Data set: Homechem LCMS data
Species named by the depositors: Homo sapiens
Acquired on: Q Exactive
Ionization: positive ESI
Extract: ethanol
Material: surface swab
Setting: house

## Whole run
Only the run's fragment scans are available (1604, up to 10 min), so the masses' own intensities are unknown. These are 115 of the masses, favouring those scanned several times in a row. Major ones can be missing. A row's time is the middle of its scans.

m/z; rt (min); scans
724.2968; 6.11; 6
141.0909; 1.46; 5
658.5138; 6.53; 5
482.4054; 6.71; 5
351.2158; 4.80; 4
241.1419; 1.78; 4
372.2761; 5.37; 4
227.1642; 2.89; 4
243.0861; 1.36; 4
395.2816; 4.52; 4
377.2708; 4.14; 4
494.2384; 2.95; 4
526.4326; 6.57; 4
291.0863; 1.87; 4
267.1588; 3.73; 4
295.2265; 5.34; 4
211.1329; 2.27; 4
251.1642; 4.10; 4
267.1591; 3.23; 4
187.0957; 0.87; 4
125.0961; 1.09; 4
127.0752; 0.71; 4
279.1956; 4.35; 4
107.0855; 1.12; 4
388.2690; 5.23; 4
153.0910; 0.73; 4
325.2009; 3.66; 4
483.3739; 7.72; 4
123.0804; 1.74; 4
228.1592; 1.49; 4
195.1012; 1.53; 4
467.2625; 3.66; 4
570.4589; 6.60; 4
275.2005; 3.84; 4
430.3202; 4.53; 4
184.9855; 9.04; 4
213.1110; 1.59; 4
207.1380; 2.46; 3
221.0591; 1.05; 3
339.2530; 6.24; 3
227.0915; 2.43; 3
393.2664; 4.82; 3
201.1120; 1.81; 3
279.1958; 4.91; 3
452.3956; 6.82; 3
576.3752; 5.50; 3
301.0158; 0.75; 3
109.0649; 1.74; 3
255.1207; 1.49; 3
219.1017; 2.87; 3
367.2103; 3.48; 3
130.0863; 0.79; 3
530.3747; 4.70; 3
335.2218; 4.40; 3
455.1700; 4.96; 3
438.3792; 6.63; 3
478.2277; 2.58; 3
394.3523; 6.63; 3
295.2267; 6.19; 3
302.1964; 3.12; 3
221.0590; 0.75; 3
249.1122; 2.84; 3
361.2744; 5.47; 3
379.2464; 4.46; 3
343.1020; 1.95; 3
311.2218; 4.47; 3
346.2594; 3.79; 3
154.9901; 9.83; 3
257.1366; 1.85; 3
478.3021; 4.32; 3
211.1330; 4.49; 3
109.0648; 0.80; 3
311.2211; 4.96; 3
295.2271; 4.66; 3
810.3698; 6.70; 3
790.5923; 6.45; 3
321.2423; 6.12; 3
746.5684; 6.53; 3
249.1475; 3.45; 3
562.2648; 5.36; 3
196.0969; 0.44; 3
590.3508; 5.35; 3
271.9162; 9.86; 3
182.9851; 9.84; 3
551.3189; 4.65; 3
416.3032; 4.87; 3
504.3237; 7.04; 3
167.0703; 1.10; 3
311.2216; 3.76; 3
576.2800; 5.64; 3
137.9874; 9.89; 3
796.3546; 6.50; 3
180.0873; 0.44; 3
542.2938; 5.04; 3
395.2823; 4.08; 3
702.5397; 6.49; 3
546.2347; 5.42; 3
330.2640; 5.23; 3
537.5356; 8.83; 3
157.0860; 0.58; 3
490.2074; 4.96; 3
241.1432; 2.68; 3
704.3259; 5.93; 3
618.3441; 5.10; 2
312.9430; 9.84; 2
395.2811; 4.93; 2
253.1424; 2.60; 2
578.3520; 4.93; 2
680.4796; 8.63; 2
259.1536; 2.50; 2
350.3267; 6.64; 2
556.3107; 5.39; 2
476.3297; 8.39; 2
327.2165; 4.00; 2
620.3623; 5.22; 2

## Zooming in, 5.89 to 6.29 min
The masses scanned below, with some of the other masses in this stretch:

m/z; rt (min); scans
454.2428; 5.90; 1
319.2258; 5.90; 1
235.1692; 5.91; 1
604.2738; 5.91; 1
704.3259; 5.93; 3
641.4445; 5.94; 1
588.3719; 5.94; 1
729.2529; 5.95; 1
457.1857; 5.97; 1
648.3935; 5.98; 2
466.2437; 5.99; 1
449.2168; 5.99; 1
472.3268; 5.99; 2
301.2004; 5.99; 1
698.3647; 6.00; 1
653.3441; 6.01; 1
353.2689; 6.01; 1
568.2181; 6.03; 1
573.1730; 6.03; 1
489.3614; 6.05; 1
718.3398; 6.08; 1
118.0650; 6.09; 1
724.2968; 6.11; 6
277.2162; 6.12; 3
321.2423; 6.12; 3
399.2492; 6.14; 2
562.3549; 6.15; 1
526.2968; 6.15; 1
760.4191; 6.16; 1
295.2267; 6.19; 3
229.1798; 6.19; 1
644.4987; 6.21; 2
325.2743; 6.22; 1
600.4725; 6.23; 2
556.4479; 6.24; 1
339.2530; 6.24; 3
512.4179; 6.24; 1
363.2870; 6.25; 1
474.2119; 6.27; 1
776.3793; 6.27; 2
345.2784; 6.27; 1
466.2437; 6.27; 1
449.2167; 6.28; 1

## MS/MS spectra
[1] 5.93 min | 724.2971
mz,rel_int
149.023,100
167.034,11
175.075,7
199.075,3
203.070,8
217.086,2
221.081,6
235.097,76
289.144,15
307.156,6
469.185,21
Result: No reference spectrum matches. Candidate ion formulas, none certain: C38H46NO13+ 0.48.

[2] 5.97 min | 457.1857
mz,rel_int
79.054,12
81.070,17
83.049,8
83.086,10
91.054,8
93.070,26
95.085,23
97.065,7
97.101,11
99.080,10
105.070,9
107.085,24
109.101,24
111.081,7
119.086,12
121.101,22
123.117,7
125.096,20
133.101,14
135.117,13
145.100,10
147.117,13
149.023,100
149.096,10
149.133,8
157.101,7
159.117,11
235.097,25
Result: Ion formula probably C25H29O8+. Confidence 0.70.
Annotated peaks: m/z 79.054 C6H7+; m/z 81.070 C6H9+; m/z 83.049 C5H7O+; m/z 83.086 C6H11+; m/z 91.054 C7H7+; m/z 93.070 C7H9+; m/z 95.085 C7H11+; m/z 97.065 C6H9O+; m/z 97.101 C7H13+; m/z 99.080 C6H11O+; m/z 105.070 C8H9+; m/z 107.085 C8H11+; m/z 109.101 C8H13+; m/z 111.081 C7H11O+; m/z 119.086 C9H11+; m/z 123.117 C9H15+; m/z 135.117 C10H15+; m/z 145.100 C11H13+; m/z 147.117 C11H15+; m/z 149.023 C8H5O3+; m/z 149.096 C10H13O+; m/z 149.133 C11H17+; m/z 157.101 C12H13+; m/z 159.117 C12H15+; m/z 235.097 C13H15O4+

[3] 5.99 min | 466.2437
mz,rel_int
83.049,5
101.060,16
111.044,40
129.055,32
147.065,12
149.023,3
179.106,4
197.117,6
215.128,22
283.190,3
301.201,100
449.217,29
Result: Likely formula C24H32O8 ([M+NH4]+, ion C24H36NO8+). Confidence 0.93.
Annotated peaks: m/z 83.049 C5H7O+; m/z 101.060 C5H9O2+; m/z 111.044 C6H7O2+; m/z 129.055 C6H9O3+; m/z 147.065 C6H11O4+; m/z 197.117 C11H17O3+; m/z 215.128 C11H19O4+; m/z 301.201 C16H29O5+ (C8H7NO3 lost); m/z 449.217 C24H33O8+ (NH3 lost)

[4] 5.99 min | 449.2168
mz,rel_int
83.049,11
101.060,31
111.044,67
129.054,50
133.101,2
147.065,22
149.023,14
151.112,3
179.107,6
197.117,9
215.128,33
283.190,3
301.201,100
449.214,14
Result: Appears at about the same time as scan 3, and together they fit one molecule, C24H32O8, as [M+NH4]+ there and [M+H]+ here. That would make the ion C24H33O8+.
Annotated peaks: m/z 83.049 C5H7O+; m/z 101.060 C5H9O2+; m/z 111.044 C6H7O2+; m/z 129.054 C6H9O3+; m/z 147.065 C6H11O4+; m/z 149.023 C8H5O3+; m/z 179.107 C11H15O2+; m/z 197.117 C11H17O3+; m/z 215.128 C11H19O4+; m/z 301.201 C16H29O5+ (C8H4O3 lost); m/z 449.214 C24H33O8+ (precursor)

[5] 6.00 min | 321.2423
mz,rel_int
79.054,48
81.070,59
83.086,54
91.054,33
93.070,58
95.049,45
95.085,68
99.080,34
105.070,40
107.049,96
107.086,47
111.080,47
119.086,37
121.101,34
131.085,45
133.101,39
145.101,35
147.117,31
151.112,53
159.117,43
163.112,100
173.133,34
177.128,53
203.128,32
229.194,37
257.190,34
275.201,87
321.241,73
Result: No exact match. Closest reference: FA 18:2;O3 ([M+H-2H2O]+ 293.2111), shifted by +28.0313 (+C2H4). Ion formula C20H33O3+. Most simply C2H4 more (chain two carbons longer, or two methyls), position undetermined. The scaffold is a hypothesis.
Annotated peaks: m/z 79.054 C6H7+; m/z 81.070 C6H9+; m/z 83.086 C6H11+; m/z 91.054 C7H7+; m/z 93.070 C7H9+; m/z 95.049 C6H7O+; m/z 95.085 C7H11+; m/z 105.070 C8H9+; m/z 107.049 C7H7O+; m/z 107.086 C8H11+; m/z 119.086 C9H11+; m/z 131.085 C10H11+ (C10H22O3 lost); m/z 145.101 C11H13+ (C9H20O3 lost); m/z 147.117 C11H15+ (C9H18O3 lost); m/z 151.112 C10H15O+ (C10H18O2 lost); m/z 159.117 C12H15+ (C8H18O3 lost); m/z 163.112 C11H15O+ (C9H18O2 lost); m/z 173.133 C13H17+ (C7H16O3 lost); m/z 177.128 C12H17O+ (C8H16O2 lost); m/z 229.194 C17H25+ (C3H8O3 lost); m/z 257.190 C18H25O+; m/z 275.201 C18H27O2+ (C2H6O lost); m/z 321.241 C20H33O3+ (precursor)

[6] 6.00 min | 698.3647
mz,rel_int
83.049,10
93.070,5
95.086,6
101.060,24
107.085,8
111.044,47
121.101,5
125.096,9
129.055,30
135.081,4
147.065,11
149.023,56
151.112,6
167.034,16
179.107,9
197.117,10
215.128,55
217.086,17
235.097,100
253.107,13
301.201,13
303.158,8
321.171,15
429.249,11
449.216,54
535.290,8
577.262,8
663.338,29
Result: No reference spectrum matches. Candidate ion formulas, none certain: C37H52N3O10+ 0.16. Small ions: 151.112 C10H15O+, 129.055 C6H9O3+, 111.044 C6H7O2+, 107.085 C8H11+, 101.060 C5H9O2+, 95.086 C7H11+, 83.049 C5H7O+.

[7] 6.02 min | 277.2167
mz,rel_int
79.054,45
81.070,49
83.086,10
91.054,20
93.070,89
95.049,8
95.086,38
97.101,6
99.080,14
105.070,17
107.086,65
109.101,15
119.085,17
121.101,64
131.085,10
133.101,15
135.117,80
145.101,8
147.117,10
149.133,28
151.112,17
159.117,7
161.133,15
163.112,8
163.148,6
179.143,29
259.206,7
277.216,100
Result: The ion is C18H29O2+. Confidence 1.00.
Annotated peaks: m/z 79.054 C6H7+ (C12H22O2 lost); m/z 81.070 C6H9+ (C12H20O2 lost); m/z 83.086 C6H11+ (C12H18O2 lost); m/z 91.054 C7H7+ (C11H22O2 lost); m/z 93.070 C7H9+ (C11H20O2 lost); m/z 95.049 C6H7O+ (C12H22O lost); m/z 95.086 C7H11+ (C11H18O2 lost); m/z 97.101 C7H13+ (C11H16O2 lost); m/z 99.080 C6H11O+ (C12H18O lost); m/z 105.070 C8H9+ (C10H20O2 lost); m/z 107.086 C8H11+ (C10H18O2 lost); m/z 109.101 C8H13+ (C10H16O2 lost); m/z 119.085 C9H11+ (C9H18O2 lost); m/z 131.085 C10H11+ (C8H18O2 lost); m/z 135.117 C10H15+ (C8H14O2 lost); m/z 145.101 C11H13+ (C7H16O2 lost); m/z 147.117 C11H15+ (C7H14O2 lost); m/z 149.133 C11H17+ (C7H12O2 lost); m/z 151.112 C10H15O+ (C8H14O lost); m/z 159.117 C12H15+ (C6H14O2 lost); m/z 161.133 C12H17+ (C6H12O2 lost); m/z 163.112 C11H15O+ (C7H14O lost); m/z 163.148 C12H19+ (C6H10O2 lost); m/z 179.143 C12H19O+ (C6H10O lost); m/z 259.206 C18H27O+ (H2O lost); m/z 277.216 C18H29O2+ (precursor)

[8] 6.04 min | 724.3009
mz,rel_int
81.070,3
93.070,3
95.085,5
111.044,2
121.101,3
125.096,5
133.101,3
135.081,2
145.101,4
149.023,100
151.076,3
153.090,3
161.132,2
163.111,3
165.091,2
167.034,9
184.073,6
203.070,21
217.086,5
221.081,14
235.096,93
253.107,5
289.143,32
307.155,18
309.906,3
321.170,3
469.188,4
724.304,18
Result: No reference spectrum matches. Candidate ion formulas, none certain: C31H50NO18+ 0.77. Top candidate: [M+NH4]+ of C31H46O18. Assuming C31H50NO18+: fragments: 307.155 C17H23O5+, 289.143 C17H21O4+, 253.107 C13H17O5+, 235.096 C13H15O4+, 221.081 C12H13O4+, 217.086 C13H13O3+, 203.070 C12H11O3+, 167.034 C8H7O4+, 149.023 C8H5O3+, 95.085 C7H11+.

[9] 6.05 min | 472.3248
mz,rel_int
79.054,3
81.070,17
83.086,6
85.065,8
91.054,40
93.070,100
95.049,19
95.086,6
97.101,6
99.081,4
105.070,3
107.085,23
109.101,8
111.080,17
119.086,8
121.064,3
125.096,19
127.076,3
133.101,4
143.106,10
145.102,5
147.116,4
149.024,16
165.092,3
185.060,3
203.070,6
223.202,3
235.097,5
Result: Ion formula probably C25H46NO7+. Confidence 0.62.
Annotated peaks: m/z 81.070 C6H9+; m/z 83.086 C6H11+; m/z 85.065 C5H9O+; m/z 91.054 C7H7+; m/z 93.070 C7H9+; m/z 95.049 C6H7O+; m/z 95.086 C7H11+; m/z 97.101 C7H13+; m/z 107.085 C8H11+; m/z 109.101 C8H13+; m/z 111.080 C7H11O+; m/z 119.086 C9H11+; m/z 143.106 C8H15O2+; m/z 145.102 C11H13+; m/z 149.024 C8H5O3+; m/z 203.070 C12H11O3+; m/z 235.097 C13H15O4+

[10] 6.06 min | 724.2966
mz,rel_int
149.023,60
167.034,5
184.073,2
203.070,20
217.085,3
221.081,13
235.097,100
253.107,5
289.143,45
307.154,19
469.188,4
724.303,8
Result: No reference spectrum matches. Candidate ion formulas, none certain: C38H46NO13+ 0.42.

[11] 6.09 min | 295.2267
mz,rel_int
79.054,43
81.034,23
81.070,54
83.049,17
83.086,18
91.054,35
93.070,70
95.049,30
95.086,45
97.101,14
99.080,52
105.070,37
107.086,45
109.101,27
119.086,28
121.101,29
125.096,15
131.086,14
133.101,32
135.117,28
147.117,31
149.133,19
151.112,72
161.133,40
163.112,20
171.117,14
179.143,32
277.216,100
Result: The ion is C18H31O3+. Confidence 1.00.
Annotated peaks: m/z 79.054 C6H7+; m/z 81.034 C5H5O+; m/z 81.070 C6H9+; m/z 83.049 C5H7O+; m/z 83.086 C6H11+; m/z 91.054 C7H7+; m/z 93.070 C7H9+; m/z 95.049 C6H7O+; m/z 95.086 C7H11+; m/z 97.101 C7H13+ (C11H18O3 lost); m/z 99.080 C6H11O+ (C12H20O2 lost); m/z 105.070 C8H9+ (C10H22O3 lost); m/z 107.086 C8H11+ (C10H20O3 lost); m/z 109.101 C8H13+ (C10H18O3 lost); m/z 119.086 C9H11+ (C9H20O3 lost); m/z 131.086 C10H11+; m/z 135.117 C10H15+ (C8H16O3 lost); m/z 147.117 C11H15+ (C7H16O3 lost); m/z 149.133 C11H17+ (C7H14O3 lost); m/z 151.112 C10H15O+ (C8H16O2 lost); m/z 161.133 C12H17+ (C6H14O3 lost); m/z 163.112 C11H15O+ (C7H16O2 lost); m/z 179.143 C12H19O+ (C6H12O2 lost); m/z 277.216 C18H29O2+ (H2O lost)

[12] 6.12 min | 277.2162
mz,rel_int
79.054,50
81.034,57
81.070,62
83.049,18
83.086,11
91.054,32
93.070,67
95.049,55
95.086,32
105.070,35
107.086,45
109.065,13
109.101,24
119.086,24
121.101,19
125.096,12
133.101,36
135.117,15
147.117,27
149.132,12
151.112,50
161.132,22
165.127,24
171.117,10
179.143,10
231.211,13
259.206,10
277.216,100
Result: The ion is C18H29O2+. May be an in-source fragment. Confidence 1.00.
Annotated peaks: m/z 79.054 C6H7+ (C12H22O2 lost); m/z 81.034 C5H5O+ (C13H24O lost); m/z 81.070 C6H9+ (C12H20O2 lost); m/z 83.049 C5H7O+ (C13H22O lost); m/z 83.086 C6H11+ (C12H18O2 lost); m/z 91.054 C7H7+ (C11H22O2 lost); m/z 93.070 C7H9+ (C11H20O2 lost); m/z 95.049 C6H7O+ (C12H22O lost); m/z 95.086 C7H11+ (C11H18O2 lost); m/z 105.070 C8H9+ (C10H20O2 lost); m/z 107.086 C8H11+ (C10H18O2 lost); m/z 109.065 C7H9O+ (C11H20O lost); m/z 109.101 C8H13+ (C10H16O2 lost); m/z 119.086 C9H11+ (C9H18O2 lost); m/z 135.117 C10H15+ (C8H14O2 lost); m/z 147.117 C11H15+ (C7H14O2 lost); m/z 149.132 C11H17+ (C7H12O2 lost); m/z 151.112 C10H15O+ (C8H14O lost); m/z 161.132 C12H17+ (C6H12O2 lost); m/z 165.127 C11H17O+ (C7H12O lost); m/z 179.143 C12H19O+ (C6H10O lost); m/z 231.211 C17H27+ (CH2O2 lost); m/z 259.206 C18H27O+ (H2O lost); m/z 277.216 C18H29O2+ (precursor)

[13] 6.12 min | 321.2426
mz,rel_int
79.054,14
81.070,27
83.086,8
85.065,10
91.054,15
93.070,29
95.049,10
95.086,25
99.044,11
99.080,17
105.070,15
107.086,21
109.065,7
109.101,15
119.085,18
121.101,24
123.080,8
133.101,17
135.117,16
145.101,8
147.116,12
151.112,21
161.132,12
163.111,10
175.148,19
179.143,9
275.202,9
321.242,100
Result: The ion is C20H33O3+. Confidence 1.00.
Annotated peaks: m/z 79.054 C6H7+; m/z 81.070 C6H9+; m/z 83.086 C6H11+; m/z 85.065 C5H9O+; m/z 91.054 C7H7+; m/z 93.070 C7H9+; m/z 95.049 C6H7O+; m/z 95.086 C7H11+; m/z 99.044 C5H7O2+; m/z 99.080 C6H11O+; m/z 105.070 C8H9+; m/z 107.086 C8H11+; m/z 109.065 C7H9O+; m/z 109.101 C8H13+; m/z 119.085 C9H11+; m/z 135.117 C10H15+ (C10H18O3 lost); m/z 145.101 C11H13+ (C9H20O3 lost); m/z 147.116 C11H15+ (C9H18O3 lost); m/z 151.112 C10H15O+ (C10H18O2 lost); m/z 161.132 C12H17+ (C8H16O3 lost); m/z 163.111 C11H15O+ (C9H18O2 lost); m/z 175.148 C13H19+ (C7H14O3 lost); m/z 179.143 C12H19O+ (C8H14O2 lost); m/z 321.242 C20H33O3+ (precursor)

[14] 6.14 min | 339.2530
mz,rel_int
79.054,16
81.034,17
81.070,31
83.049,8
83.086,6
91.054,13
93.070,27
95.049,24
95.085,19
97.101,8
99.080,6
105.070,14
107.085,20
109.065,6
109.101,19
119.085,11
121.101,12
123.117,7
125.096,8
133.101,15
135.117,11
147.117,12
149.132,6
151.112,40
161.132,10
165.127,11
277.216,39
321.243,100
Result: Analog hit: FA 18:3;O | [M+H]+ | delta +44.0262 | +C2H4O. Ion C20H35O4+, neutral C20H34O4. The link is tentative.
Annotated peaks: m/z 79.054 C6H7+; m/z 81.034 C5H5O+; m/z 81.070 C6H9+; m/z 83.049 C5H7O+; m/z 83.086 C6H11+; m/z 91.054 C7H7+; m/z 93.070 C7H9+; m/z 95.049 C6H7O+; m/z 95.085 C7H11+; m/z 97.101 C7H13+; m/z 99.080 C6H11O+; m/z 105.070 C8H9+; m/z 107.085 C8H11+; m/z 109.065 C7H9O+; m/z 109.101 C8H13+; m/z 119.085 C9H11+; m/z 123.117 C9H15+; m/z 135.117 C10H15+; m/z 147.117 C11H15+ (C9H20O4 lost); m/z 149.132 C11H17+ (C9H18O4 lost); m/z 151.112 C10H15O+ (C10H20O3 lost); m/z 161.132 C12H17+ (C8H18O4 lost); m/z 165.127 C11H17O+ (C9H18O3 lost); m/z 277.216 C18H29O2+ (C2H6O2 lost); m/z 321.243 C20H33O3+ (H2O lost)

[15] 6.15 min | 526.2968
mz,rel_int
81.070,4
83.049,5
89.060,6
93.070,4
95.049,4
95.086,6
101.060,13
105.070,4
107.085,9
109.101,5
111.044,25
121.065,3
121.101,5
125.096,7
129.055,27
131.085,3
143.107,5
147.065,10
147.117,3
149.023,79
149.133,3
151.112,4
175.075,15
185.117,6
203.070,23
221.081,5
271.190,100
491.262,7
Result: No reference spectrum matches. No confident formula. Small ions: 147.065 C6H11O4+, 129.055 C6H9O3+, 111.044 C6H7O2+, 107.085 C8H11+, 101.060 C5H9O2+, 95.086 C7H11+, 89.060 C4H9O2+, 83.049 C5H7O+.

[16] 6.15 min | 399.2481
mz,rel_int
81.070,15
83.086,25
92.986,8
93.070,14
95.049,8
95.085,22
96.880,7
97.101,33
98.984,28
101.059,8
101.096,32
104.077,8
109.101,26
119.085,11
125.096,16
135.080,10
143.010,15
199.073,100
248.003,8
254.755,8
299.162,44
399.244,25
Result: Likely Tri(butoxyethyl)phosphate, CCCCOCCOP(=O)(OCCOCCCC)OCCOCCCC (C18H39O7P, [M+H]+). Confidence 0.88.
Candidates for C18H39O7P [M+H]+, with the chance of each: Tri(butoxyethyl)phosphate, CCCCOCCOP(=O)(OCCOCCCC)OCCOCCCC, p=88%; none of these, p=12%
Annotated peaks: m/z 81.070 C6H9+; m/z 83.086 C6H11+; m/z 93.070 C7H9+; m/z 95.049 C6H7O+; m/z 95.085 C7H11+; m/z 97.101 C7H13+; m/z 98.984 H4O4P+; m/z 101.059 C5H9O2+; m/z 101.096 C6H13O+ (*CCOCCCC); m/z 109.101 C8H13+; m/z 119.085 C9H11+; m/z 143.010 C2H8O5P+; m/z 199.073 C6H16O5P+; m/z 299.162 C12H28O6P+ (*OP(=O)(OCCOCCCC)OCCOCCCC)

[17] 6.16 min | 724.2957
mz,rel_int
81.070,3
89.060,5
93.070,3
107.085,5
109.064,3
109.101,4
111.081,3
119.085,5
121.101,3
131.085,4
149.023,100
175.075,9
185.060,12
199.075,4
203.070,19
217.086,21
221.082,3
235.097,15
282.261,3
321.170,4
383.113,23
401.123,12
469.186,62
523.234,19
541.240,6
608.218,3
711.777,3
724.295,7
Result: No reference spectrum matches. Candidate ion formulas, none certain: C38H46NO13+ 0.44. Small ions: 89.060 C4H9O2+.

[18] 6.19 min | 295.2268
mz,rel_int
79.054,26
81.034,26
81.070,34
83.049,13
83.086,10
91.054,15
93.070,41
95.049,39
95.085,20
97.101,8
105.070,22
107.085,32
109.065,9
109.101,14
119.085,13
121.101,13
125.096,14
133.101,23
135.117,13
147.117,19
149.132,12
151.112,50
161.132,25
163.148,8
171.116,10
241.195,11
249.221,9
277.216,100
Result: Likely formula C18H30O3 ([M+H]+, ion C18H31O3+). Confidence 0.97.
Annotated peaks: m/z 79.054 C6H7+; m/z 81.034 C5H5O+; m/z 81.070 C6H9+; m/z 83.049 C5H7O+; m/z 83.086 C6H11+; m/z 91.054 C7H7+; m/z 93.070 C7H9+; m/z 95.049 C6H7O+; m/z 95.085 C7H11+; m/z 97.101 C7H13+ (C11H18O3 lost); m/z 105.070 C8H9+ (C10H22O3 lost); m/z 107.085 C8H11+ (C10H20O3 lost); m/z 109.065 C7H9O+ (C11H22O2 lost); m/z 109.101 C8H13+ (C10H18O3 lost); m/z 119.085 C9H11+ (C9H20O3 lost); m/z 135.117 C10H15+ (C8H16O3 lost); m/z 147.117 C11H15+ (C7H16O3 lost); m/z 149.132 C11H17+ (C7H14O3 lost); m/z 151.112 C10H15O+ (C8H16O2 lost); m/z 161.132 C12H17+ (C6H14O3 lost); m/z 163.148 C12H19+ (C6H12O3 lost); m/z 241.195 C18H25+ (3 H2O lost); m/z 249.221 C17H29O+ (CH2O2 lost); m/z 277.216 C18H29O2+ (H2O lost)

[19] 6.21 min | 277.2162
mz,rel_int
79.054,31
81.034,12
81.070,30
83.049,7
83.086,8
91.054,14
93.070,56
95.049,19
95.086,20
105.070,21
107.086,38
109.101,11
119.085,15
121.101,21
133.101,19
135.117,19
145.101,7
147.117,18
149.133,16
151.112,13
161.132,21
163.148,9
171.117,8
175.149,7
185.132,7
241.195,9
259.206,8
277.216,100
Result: The ion is C18H29O2+. May be an in-source fragment. Confidence 1.00.
Annotated peaks: m/z 79.054 C6H7+ (C12H22O2 lost); m/z 81.034 C5H5O+ (C13H24O lost); m/z 81.070 C6H9+ (C12H20O2 lost); m/z 83.049 C5H7O+ (C13H22O lost); m/z 83.086 C6H11+ (C12H18O2 lost); m/z 91.054 C7H7+ (C11H22O2 lost); m/z 93.070 C7H9+ (C11H20O2 lost); m/z 95.049 C6H7O+ (C12H22O lost); m/z 95.086 C7H11+ (C11H18O2 lost); m/z 105.070 C8H9+ (C10H20O2 lost); m/z 107.086 C8H11+ (C10H18O2 lost); m/z 109.101 C8H13+ (C10H16O2 lost); m/z 119.085 C9H11+ (C9H18O2 lost); m/z 135.117 C10H15+ (C8H14O2 lost); m/z 145.101 C11H13+ (C7H16O2 lost); m/z 147.117 C11H15+ (C7H14O2 lost); m/z 149.133 C11H17+ (C7H12O2 lost); m/z 151.112 C10H15O+ (C8H14O lost); m/z 161.132 C12H17+ (C6H12O2 lost); m/z 163.148 C12H19+ (C6H10O2 lost); m/z 175.149 C13H19+ (C5H10O2 lost); m/z 241.195 C18H25+ (2 H2O lost); m/z 259.206 C18H27O+ (H2O lost); m/z 277.216 C18H29O2+ (precursor)

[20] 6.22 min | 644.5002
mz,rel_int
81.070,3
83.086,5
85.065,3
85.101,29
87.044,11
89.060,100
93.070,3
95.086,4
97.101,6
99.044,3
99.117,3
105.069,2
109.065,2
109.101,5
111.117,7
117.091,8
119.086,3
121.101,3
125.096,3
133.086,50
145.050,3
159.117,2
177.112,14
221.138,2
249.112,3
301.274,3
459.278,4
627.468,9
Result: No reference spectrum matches. No confident formula. Small ions: 117.091 C6H13O2+, 111.117 C8H15+, 109.101 C8H13+, 97.101 C7H13+, 89.060 C4H9O2+, 87.044 C4H7O2+, 85.101 C6H13+.

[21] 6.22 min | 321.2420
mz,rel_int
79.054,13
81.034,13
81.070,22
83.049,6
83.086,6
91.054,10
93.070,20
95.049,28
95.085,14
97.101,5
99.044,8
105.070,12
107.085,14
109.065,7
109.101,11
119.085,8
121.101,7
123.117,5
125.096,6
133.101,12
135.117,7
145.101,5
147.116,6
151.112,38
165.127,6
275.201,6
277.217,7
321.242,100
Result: The ion is C20H33O3+. Confidence 1.00.
Annotated peaks: m/z 79.054 C6H7+; m/z 81.034 C5H5O+; m/z 81.070 C6H9+; m/z 83.049 C5H7O+; m/z 83.086 C6H11+; m/z 91.054 C7H7+; m/z 93.070 C7H9+; m/z 95.049 C6H7O+; m/z 95.085 C7H11+; m/z 97.101 C7H13+; m/z 99.044 C5H7O2+; m/z 105.070 C8H9+; m/z 107.085 C8H11+; m/z 109.065 C7H9O+; m/z 109.101 C8H13+; m/z 119.085 C9H11+; m/z 123.117 C9H15+ (C11H18O3 lost); m/z 135.117 C10H15+ (C10H18O3 lost); m/z 145.101 C11H13+ (C9H20O3 lost); m/z 147.116 C11H15+ (C9H18O3 lost); m/z 151.112 C10H15O+ (C10H18O2 lost); m/z 165.127 C11H17O+ (C9H16O2 lost); m/z 275.201 C18H27O2+ (C2H6O lost); m/z 277.217 C18H29O2+ (C2H4O lost); m/z 321.242 C20H33O3+ (precursor)

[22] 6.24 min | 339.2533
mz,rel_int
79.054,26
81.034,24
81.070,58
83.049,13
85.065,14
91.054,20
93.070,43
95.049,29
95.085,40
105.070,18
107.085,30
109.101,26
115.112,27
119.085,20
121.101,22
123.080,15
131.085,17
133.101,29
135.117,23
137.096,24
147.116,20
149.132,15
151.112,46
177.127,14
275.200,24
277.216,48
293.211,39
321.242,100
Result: Likely formula C20H34O4 ([M+H]+, ion C20H35O4+). Confidence 0.89.
Annotated peaks: m/z 79.054 C6H7+; m/z 81.034 C5H5O+; m/z 81.070 C6H9+; m/z 83.049 C5H7O+; m/z 85.065 C5H9O+; m/z 91.054 C7H7+; m/z 93.070 C7H9+; m/z 95.049 C6H7O+; m/z 95.085 C7H11+; m/z 105.070 C8H9+; m/z 107.085 C8H11+; m/z 109.101 C8H13+; m/z 115.112 C7H15O+; m/z 119.085 C9H11+; m/z 131.085 C10H11+; m/z 135.117 C10H15+; m/z 137.096 C9H13O+; m/z 147.116 C11H15+ (C9H20O4 lost); m/z 149.132 C11H17+ (C9H18O4 lost); m/z 151.112 C10H15O+ (C10H20O3 lost); m/z 177.127 C12H17O+ (C8H18O3 lost); m/z 275.200 C18H27O2+; m/z 277.216 C18H29O2+ (C2H6O2 lost); m/z 293.211 C18H29O3+ (C2H6O lost); m/z 321.242 C20H33O3+ (H2O lost)

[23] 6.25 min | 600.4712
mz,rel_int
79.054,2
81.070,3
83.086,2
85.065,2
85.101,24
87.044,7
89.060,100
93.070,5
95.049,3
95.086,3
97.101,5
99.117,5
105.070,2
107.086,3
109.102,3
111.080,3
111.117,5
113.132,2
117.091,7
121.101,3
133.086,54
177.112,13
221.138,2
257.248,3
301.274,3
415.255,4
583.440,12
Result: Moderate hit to Polidocanol, CCCCCCCCCCCCOCCOCCOCCOCCOCCOCCOCCOCCOCCO; C30H62O10 as [M+NH4]+. The formula is firmer than the structure. Chain, branch and double-bond positions are not determined.
Annotated peaks: m/z 83.086 C6H11+; m/z 85.101 C6H13+; m/z 87.044 C4H7O2+; m/z 89.060 C4H9O2+; m/z 97.101 C7H13+; m/z 99.117 C7H15+; m/z 111.117 C8H15+; m/z 113.132 C8H17+; m/z 117.091 C6H13O2+; m/z 177.112 C8H17O4+; m/z 221.138 C10H21O5+; m/z 257.248 C16H33O2+; m/z 301.274 C18H37O3+; m/z 415.255 C18H39O10+ (C12H27N lost); m/z 583.440 C30H63O10+ (NH3 lost)

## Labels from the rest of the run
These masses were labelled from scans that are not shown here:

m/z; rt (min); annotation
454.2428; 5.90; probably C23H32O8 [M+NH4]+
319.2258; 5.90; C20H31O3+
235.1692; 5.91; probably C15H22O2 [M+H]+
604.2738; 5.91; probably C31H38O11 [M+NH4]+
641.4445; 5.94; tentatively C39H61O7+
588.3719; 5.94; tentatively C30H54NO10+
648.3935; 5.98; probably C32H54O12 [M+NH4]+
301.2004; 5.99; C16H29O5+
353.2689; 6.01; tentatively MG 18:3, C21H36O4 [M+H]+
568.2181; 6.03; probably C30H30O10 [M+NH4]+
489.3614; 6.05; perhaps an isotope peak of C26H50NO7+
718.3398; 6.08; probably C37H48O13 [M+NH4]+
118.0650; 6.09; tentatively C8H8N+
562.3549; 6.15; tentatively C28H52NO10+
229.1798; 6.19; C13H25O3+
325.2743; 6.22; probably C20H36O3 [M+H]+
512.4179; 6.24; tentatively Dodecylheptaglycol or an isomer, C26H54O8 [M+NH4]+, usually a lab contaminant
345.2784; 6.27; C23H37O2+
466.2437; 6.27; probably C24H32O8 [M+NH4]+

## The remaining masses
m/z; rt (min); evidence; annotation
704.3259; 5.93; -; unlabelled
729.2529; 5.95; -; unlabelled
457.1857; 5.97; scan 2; tentatively C25H29O8+
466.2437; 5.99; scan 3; probably C24H32O8 [M+NH4]+
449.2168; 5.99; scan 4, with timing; probably [M+H]+ of the molecule that gives 466.2437 (C24H32O8)
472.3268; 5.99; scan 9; tentatively C25H46NO7+
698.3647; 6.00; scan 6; unlabelled
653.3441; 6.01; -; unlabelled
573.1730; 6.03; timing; probably [M+Na]+ of the molecule that gives 568.2181 (C30H30O10)
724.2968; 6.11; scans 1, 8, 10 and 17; unlabelled
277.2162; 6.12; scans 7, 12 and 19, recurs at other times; C18H29O2+ (perhaps background, or a peak's tail)
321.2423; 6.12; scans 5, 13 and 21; C20H33O3+
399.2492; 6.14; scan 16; likely Tri(butoxyethyl)phosphate, C18H39O7P [M+H]+, usually a lab contaminant
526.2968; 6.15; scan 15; unlabelled
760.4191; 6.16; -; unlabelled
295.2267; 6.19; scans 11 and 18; probably C18H30O3 [M+H]+
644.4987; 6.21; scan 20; unlabelled
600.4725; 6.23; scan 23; tentatively Polidocanol or an isomer, C30H62O10 [M+NH4]+, usually a lab contaminant
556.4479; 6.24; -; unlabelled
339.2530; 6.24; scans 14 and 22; probably C20H34O4 [M+H]+
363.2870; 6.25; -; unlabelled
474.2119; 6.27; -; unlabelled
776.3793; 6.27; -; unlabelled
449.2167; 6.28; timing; probably [M+H]+ of the molecule that gives 466.2437 (C24H32O8)

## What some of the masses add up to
- At 5.99 min, 2 masses probably come from one molecule, C24H32O8: 466.2437 [M+NH4]+ and 449.2168 [M+H]+.
- At 6.03 min, 2 masses probably come from one molecule, C30H30O10: 568.2181 [M+NH4]+ and 573.1730 [M+Na]+.
- At 6.27 min, 2 masses probably come from one molecule, C24H32O8: 466.2437 [M+NH4]+ and 449.2167 [M+H]+.